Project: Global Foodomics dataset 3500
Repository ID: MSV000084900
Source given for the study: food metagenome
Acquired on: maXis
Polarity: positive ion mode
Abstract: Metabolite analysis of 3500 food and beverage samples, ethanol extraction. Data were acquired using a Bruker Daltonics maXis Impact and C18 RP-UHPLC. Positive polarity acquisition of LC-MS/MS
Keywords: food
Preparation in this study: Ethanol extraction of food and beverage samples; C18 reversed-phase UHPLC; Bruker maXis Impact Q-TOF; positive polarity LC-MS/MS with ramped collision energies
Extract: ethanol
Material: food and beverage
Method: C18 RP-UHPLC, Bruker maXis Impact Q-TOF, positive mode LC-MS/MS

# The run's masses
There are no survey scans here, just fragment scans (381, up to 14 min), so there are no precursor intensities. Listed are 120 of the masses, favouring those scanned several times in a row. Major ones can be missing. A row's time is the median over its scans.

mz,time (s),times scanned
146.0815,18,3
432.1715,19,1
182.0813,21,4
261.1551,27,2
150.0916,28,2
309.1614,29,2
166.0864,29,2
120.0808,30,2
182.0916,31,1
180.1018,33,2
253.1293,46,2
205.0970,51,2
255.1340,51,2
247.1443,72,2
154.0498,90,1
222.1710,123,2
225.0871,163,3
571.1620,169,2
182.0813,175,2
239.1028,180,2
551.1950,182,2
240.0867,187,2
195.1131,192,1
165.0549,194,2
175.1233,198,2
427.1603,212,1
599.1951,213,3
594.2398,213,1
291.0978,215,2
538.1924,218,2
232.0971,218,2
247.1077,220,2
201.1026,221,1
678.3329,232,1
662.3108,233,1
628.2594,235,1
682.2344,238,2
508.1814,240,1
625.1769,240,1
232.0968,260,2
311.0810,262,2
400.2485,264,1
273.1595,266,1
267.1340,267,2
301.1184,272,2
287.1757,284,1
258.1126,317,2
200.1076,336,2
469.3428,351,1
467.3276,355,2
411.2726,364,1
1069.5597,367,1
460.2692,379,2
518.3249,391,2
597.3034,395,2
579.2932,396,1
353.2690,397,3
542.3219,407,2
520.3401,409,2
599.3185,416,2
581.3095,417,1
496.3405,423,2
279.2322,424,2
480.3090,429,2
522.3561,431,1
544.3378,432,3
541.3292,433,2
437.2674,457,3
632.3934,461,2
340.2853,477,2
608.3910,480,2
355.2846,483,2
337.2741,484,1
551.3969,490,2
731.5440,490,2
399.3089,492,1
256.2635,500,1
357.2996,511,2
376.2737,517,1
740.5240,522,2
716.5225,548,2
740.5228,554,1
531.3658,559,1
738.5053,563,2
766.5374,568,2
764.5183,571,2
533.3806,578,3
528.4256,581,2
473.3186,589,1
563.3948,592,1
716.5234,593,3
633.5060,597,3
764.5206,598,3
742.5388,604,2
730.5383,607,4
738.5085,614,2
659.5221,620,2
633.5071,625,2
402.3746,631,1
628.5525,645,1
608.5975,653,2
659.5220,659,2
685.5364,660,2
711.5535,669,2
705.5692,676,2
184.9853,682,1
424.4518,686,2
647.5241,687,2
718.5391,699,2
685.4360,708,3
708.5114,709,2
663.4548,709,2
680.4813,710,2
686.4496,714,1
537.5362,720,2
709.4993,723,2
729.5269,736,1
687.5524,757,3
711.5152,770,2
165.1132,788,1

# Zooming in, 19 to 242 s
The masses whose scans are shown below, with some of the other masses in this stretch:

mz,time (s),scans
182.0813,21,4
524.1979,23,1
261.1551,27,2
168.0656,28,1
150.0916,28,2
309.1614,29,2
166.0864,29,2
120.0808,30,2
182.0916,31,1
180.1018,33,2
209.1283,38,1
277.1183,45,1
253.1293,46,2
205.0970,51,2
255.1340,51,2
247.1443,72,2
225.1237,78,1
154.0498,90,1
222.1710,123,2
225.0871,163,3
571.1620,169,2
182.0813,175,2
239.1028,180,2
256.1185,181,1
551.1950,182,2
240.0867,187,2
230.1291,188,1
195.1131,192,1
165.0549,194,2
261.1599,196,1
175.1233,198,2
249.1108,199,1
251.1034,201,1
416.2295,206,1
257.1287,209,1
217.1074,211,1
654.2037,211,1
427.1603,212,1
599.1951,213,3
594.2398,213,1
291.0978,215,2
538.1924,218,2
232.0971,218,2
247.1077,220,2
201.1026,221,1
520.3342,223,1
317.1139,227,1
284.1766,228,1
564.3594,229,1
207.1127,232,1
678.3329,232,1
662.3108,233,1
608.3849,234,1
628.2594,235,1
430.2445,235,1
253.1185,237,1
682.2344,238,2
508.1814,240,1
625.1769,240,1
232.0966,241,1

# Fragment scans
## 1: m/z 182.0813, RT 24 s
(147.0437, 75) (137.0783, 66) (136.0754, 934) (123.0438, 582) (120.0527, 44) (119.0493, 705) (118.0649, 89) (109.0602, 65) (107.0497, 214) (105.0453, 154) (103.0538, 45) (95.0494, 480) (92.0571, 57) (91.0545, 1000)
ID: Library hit: Tyrosine; C9H11NO3; [M+H]+; NC(Cc1ccc(O)cc1)C(=O)O. Class: Organic acids and derivatives / Carboxylic acids and derivatives.

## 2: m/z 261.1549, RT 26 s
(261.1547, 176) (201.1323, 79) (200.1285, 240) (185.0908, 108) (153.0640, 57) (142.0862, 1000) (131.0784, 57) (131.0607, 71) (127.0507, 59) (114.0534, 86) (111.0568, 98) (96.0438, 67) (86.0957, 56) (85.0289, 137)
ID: By mass alone: 142.0862 C7H12NO2+, 127.0507 C5H7N2O2+.

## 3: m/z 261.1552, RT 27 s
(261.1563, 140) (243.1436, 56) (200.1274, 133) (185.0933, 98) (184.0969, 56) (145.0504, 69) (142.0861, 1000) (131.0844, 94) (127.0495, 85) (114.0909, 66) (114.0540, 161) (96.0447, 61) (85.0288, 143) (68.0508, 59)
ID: Ranked ion formulas (unconfirmed): C10H21N4O4+ 0.48. By mass alone: 96.0447 C5H6NO+.

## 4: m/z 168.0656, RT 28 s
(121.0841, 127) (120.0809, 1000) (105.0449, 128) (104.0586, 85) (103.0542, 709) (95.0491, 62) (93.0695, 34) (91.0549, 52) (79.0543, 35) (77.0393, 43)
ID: Best ion formula, uncertain: C8H10NO3+. May be an in-source fragment.

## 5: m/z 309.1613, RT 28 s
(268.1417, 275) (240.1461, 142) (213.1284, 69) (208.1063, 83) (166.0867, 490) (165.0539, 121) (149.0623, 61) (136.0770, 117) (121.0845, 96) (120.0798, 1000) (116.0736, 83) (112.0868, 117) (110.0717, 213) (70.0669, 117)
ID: Not annotated.

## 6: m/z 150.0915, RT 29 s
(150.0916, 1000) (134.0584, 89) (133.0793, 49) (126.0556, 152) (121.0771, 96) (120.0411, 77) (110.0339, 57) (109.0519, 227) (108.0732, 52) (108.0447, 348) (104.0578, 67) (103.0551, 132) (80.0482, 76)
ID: The ion is C9H12NO+. This scan alone may not settle the call.

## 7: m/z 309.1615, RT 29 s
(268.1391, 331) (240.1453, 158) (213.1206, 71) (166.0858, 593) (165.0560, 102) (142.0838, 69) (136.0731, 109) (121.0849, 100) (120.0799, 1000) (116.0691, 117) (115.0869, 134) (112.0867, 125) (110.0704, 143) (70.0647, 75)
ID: By mass alone: 70.0647 C4H8N+.

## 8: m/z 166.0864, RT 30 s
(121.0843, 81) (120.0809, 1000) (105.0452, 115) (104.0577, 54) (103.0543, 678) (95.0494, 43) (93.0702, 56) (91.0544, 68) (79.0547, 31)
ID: C9H11NO2, seen as [M+H]+. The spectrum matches Phenylalanine, NC(Cc1ccccc1)C(=O)O (MSI level 2). Isomers are not excluded. Belongs to Organic acids and derivatives > Carboxylic acids and derivatives.

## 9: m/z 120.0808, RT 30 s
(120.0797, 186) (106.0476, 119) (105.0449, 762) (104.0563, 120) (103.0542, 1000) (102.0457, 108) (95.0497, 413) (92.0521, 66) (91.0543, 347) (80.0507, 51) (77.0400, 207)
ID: The ion is C8H10N+. This scan alone may not settle the call.

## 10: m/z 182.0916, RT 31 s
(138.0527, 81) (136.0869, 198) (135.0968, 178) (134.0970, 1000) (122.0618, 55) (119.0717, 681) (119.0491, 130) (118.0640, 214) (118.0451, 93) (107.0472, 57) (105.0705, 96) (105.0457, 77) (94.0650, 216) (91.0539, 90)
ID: Precursor loses CH2O2 to 136.0869. By mass alone: 136.0869 C7H10N3+, 94.0650 C6H8N+.

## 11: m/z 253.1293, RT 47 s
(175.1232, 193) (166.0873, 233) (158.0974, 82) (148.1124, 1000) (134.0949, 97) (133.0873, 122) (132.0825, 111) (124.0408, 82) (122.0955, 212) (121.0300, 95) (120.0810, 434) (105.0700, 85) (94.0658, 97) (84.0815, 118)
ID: Best ion formula, uncertain: C11H17N4O3+. This scan alone may not settle the call.

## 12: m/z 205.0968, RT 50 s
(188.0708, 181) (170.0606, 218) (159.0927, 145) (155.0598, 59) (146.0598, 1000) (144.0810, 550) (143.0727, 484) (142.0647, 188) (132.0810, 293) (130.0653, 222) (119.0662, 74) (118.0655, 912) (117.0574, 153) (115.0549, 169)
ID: [M+H]+, C11H12N2O2, NC(Cc1c[nH]c2ccccc12)C(=O)O, Tryptophan [level 2]. Belongs to Indoles and derivatives.

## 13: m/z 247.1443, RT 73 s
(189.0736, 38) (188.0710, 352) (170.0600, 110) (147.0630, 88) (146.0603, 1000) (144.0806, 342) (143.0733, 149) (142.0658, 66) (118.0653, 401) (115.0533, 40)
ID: Peaks explained: 188.0710 C11H10NO2+, 146.0603 C9H8NO+, 144.0806 C10H10N+, 118.0653 C8H8N+. The ion is C14H19N2O2+. Likely class: Carboxylic acids and derivatives.

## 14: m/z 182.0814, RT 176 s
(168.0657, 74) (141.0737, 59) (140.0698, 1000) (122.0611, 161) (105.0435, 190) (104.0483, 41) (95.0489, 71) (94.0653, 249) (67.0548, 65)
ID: The ion is C9H12NO3+. This ion alone may not settle the call.

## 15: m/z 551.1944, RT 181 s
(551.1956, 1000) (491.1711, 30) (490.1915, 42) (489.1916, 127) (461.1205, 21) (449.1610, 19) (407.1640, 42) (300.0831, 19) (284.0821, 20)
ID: Ranked ion formulas (unconfirmed): C26H30F3N4O4S+ 0.23.

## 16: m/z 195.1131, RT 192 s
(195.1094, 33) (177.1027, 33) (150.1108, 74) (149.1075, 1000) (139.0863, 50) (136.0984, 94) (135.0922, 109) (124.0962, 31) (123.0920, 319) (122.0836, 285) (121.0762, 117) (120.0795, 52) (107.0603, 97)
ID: Likely formula C10H14N2O2 ([M+H]+, ion C10H15N2O2+). Likely class: Diazines.
Candidates for C10H14N2O2 [M+H]+, with the chance of each: 4-(5,6-dimethylpyrazin-2-yl)butanoic acid, Cc1ncc(CCCC(=O)O)nc1C 0.10; Cc1cnc(C)c(CCCC(=O)O)n1 (in silico) 0.07; Cc1cnc(CCCC(=O)O)c(C)n1 (in silico) 0.04; none of these 0.79

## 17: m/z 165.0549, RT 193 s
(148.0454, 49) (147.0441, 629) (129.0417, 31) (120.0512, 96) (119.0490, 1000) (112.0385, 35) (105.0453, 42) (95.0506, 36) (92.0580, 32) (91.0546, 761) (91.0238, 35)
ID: Fragment formulas: 147.0441 C9H7O2+, 119.0490 C8H7O+, 91.0546 C7H7+. The ion is C9H9O3+. Likely class: Cinnamic acids and derivatives.

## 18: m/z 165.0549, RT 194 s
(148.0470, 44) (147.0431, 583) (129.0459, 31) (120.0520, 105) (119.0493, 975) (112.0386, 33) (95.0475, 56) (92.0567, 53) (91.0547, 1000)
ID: The ion is C9H9O3+. Likely class: Cinnamic acids and derivatives. This scan alone may not settle the call.

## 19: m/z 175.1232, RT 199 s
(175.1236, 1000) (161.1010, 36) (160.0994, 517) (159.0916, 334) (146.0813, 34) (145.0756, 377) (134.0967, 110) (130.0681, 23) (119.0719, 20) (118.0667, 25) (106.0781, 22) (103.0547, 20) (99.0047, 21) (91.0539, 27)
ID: Likely formula C11H14N2 ([M+H]+, ion C11H15N2+).
Candidates for C11H14N2 [M+H]+, with the chance of each: 1,2,5,6-tetramethylbenzimidazole, Cc1cc2nc(C)n(C)c2cc1C 0.24; none of these 0.76

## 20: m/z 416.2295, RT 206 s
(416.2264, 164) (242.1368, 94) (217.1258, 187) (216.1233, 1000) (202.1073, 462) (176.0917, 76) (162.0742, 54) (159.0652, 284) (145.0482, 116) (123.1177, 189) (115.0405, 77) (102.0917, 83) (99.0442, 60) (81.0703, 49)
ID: Likely formula C20H33NO8 ([M+H]+, ion C20H34NO8+).
Candidates for C20H33NO8 [M+H]+, with the chance of each: COC(=O)CCC(=O)OCCN1C(C)(C)CC(OC(=O)CCC(=O)O)CC1(C)C (in silico) 0.17; none of these 0.83

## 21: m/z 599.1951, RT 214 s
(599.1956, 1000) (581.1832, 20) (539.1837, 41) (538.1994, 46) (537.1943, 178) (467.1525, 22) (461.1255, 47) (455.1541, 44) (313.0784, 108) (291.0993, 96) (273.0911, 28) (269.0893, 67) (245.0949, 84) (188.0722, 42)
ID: Likely formula C25H36O15 ([M+Na]+, ion C25H36NaO15+). This scan alone may not settle the call.
Candidates for C25H36O15 [M+Na]+, with the chance of each: CC(O)(CC(=O)O)CC(=O)OCC1OC(OCCc2ccc(O)cc2)C(OC2OCC(O)(CO)C2O)C(O)C1O 0.15; none of these 0.85

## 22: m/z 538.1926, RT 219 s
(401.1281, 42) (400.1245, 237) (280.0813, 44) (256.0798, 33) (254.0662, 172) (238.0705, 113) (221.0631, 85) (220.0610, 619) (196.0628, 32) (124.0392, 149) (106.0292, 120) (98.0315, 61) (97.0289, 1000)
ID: [M+H]+ of C25H31NO12; a weak lead is O=C(OCC1(O)COC(OC2C(Oc3ccc(CCO)cc3)OC(CO)C(O)C2O)C1O)c1cccnc1 or something close to it. Likely class: Organooxygen compounds.

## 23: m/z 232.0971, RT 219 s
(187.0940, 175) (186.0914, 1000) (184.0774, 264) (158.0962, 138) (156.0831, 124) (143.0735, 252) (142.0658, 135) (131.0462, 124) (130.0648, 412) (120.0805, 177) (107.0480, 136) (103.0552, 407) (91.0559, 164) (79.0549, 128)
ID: Likely formula C13H13NO3 ([M+H]+, ion C13H14NO3+). Likely class: Carboxylic acids and derivatives.
Candidates for C13H13NO3 [M+H]+, with the chance of each: 2-(furan-2-ylamino)-3-phenylpropanoic acid, O=C(O)C(Cc1ccccc1)Nc1ccco1 0.14; O=C(O)C(Cc1ccccc1)N1CC=CC1=O (in silico) 0.14; 2-(but-3-ynoylamino)-3-phenylpropanoic acid, C#CCC(=O)NC(Cc1ccccc1)C(=O)O 0.03; none of these 0.69

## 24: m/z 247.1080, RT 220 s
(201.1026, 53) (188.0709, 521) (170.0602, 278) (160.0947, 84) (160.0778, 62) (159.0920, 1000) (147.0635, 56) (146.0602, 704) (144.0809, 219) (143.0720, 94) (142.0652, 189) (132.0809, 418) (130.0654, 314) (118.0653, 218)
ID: Neutral formula C13H14N2O3 ([M+H]+); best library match N-Acetyltryptophan, SMILES OC(C)=NC(Cc1c[nH]c2ccccc12)C(=O)O. A positional isomer or stereoisomer could give the same spectrum. (Organic acids and derivatives > Carboxylic acids and derivatives)

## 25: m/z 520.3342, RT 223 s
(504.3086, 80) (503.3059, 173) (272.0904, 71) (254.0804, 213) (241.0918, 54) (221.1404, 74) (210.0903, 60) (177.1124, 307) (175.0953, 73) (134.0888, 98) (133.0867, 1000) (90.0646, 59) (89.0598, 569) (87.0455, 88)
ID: C22H46O12, [M+NH4]+: undecaethylene glycol or an isomer (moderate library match). C(COCCOCCOCCOCCO)OCCOCCOCCOCCOCCOCCO. Class: Organic oxygen compounds > Organooxygen compounds.

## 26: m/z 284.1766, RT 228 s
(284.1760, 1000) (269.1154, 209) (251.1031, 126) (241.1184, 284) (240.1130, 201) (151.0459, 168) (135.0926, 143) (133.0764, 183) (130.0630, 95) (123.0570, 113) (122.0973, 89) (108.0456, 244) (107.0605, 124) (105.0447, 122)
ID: By mass alone: 135.0926 C8H11N2+, 133.0764 C8H9N2+, 107.0605 C6H7N2+, 105.0447 C6H5N2+.

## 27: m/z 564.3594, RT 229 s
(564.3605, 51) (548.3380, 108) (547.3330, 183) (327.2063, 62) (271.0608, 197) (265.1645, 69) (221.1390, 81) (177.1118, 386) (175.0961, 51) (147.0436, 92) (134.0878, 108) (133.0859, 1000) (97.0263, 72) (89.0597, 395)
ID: C24H50O13, [M+NH4]+: dodecaethylene glycol or an isomer (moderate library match). OCCOCCOCCOCCOCCOCCOCCOCCOCCOCCOCCOCCO. Belongs to Organooxygen compounds.

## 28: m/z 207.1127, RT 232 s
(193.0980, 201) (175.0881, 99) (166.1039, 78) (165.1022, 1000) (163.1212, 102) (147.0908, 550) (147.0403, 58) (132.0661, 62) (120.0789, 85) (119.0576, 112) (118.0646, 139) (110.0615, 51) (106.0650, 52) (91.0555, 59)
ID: Precursor loses C2H2O to 165.1022, C2H4O2 to 147.0908. By mass alone: 106.0650 C7H8N+.

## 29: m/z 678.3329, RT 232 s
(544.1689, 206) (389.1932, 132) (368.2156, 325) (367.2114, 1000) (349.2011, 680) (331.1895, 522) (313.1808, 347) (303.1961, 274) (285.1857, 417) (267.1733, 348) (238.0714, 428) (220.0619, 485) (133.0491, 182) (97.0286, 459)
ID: Fragment formulas: 367.2114 C20H31O6+, 349.2011 C20H29O5+. Best ion formula, uncertain: C31H52NO15+.

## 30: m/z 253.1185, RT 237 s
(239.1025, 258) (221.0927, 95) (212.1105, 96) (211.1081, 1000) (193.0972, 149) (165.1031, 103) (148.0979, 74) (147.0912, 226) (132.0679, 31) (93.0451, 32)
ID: Likely formula C12H16N2O4 ([M+H]+, ion C12H17N2O4+).
Candidates for C12H16N2O4 [M+H]+, with the chance of each: COC(=O)c1ccc(NC(C(=O)O)C(C)C)cn1 (in silico) 0.18; COC(=O)c1cc(NC(C(=O)O)C(C)C)ccn1 0.04; none of these 0.78

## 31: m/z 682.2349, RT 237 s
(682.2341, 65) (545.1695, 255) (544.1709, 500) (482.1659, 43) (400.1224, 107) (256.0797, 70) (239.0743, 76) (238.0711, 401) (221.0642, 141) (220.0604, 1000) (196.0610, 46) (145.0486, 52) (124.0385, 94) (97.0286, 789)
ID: Likely formula C31H39NO16 ([M+H]+, ion C31H40NO16+).

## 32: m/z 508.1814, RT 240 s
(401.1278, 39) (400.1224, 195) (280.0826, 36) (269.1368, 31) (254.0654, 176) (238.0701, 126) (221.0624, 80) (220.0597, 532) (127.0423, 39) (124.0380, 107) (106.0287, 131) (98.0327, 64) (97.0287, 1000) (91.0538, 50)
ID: By mass alone: 97.0287 C5H5O2+, 91.0538 C7H7+.

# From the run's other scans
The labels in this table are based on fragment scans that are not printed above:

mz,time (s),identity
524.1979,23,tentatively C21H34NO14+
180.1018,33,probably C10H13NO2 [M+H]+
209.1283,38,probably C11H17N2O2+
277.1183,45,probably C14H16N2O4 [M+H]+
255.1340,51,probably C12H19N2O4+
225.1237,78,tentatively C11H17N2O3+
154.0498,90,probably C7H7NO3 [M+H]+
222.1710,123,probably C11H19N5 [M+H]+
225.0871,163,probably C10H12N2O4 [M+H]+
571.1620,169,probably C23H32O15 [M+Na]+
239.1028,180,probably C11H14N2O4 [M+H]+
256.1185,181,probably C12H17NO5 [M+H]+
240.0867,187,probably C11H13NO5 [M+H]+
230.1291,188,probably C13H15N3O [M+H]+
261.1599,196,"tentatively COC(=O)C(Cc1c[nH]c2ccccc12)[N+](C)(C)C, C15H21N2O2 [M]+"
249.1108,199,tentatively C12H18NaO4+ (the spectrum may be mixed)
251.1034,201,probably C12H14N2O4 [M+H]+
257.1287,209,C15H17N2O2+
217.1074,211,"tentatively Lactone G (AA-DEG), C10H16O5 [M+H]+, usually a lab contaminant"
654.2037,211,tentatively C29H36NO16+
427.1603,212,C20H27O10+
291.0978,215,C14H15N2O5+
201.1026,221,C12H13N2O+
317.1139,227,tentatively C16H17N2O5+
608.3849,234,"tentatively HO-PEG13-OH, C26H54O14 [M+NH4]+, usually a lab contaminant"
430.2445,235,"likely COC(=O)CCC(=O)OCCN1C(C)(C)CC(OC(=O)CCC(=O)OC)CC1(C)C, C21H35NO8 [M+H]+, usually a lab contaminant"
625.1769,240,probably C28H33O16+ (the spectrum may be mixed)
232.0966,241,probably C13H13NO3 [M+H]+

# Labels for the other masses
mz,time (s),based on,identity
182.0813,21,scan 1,"putatively Tyrosine, C9H11NO3 [M+H]+"
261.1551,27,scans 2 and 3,not assigned
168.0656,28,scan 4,tentatively C8H10NO3+
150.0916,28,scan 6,probably C9H12NO+
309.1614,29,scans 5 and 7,not assigned
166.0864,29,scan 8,"putatively Phenylalanine, C9H11NO2 [M+H]+"
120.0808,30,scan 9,probably C8H10N+
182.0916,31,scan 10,not assigned
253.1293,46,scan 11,tentatively C11H17N4O3+
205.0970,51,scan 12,"putatively Tryptophan, C11H12N2O2 [M+H]+"
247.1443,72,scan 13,C14H19N2O2+
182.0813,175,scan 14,probably C9H12NO3+
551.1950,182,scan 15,not assigned
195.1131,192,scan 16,probably C10H14N2O2 [M+H]+
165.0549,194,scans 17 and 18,C9H9O3+
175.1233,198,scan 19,probably C11H14N2 [M+H]+
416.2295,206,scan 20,probably C20H33NO8 [M+H]+
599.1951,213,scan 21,probably C25H36O15 [M+Na]+
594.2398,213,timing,probably [M+NH4]+ of the molecule that gives 599.1951 (C25H36O15)
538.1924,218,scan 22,"tentatively O=C(OCC1(O)COC(OC2C(Oc3ccc(CCO)cc3)OC(CO)C(O)C2O)C1O)c1cccnc1 or an isomer, C25H31NO12 [M+H]+"
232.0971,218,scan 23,probably C13H13NO3 [M+H]+
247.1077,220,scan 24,"putatively N-Acetyltryptophan, C13H14N2O3 [M+H]+"
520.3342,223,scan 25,"tentatively undecaethylene glycol or an isomer, C22H46O12 [M+NH4]+, usually a lab contaminant"
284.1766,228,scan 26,not assigned
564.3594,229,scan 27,"tentatively dodecaethylene glycol or an isomer, C24H50O13 [M+NH4]+, usually a lab contaminant"
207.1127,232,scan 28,not assigned
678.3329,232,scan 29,tentatively C31H52NO15+
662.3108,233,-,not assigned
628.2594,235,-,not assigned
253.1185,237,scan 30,probably C12H16N2O4 [M+H]+
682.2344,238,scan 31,probably C31H39NO16 [M+H]+
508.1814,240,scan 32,not assigned

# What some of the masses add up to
- At 213 s, 2 masses probably come from one molecule, C25H36O15: 599.1951 [M+Na]+ and 594.2398 [M+NH4]+.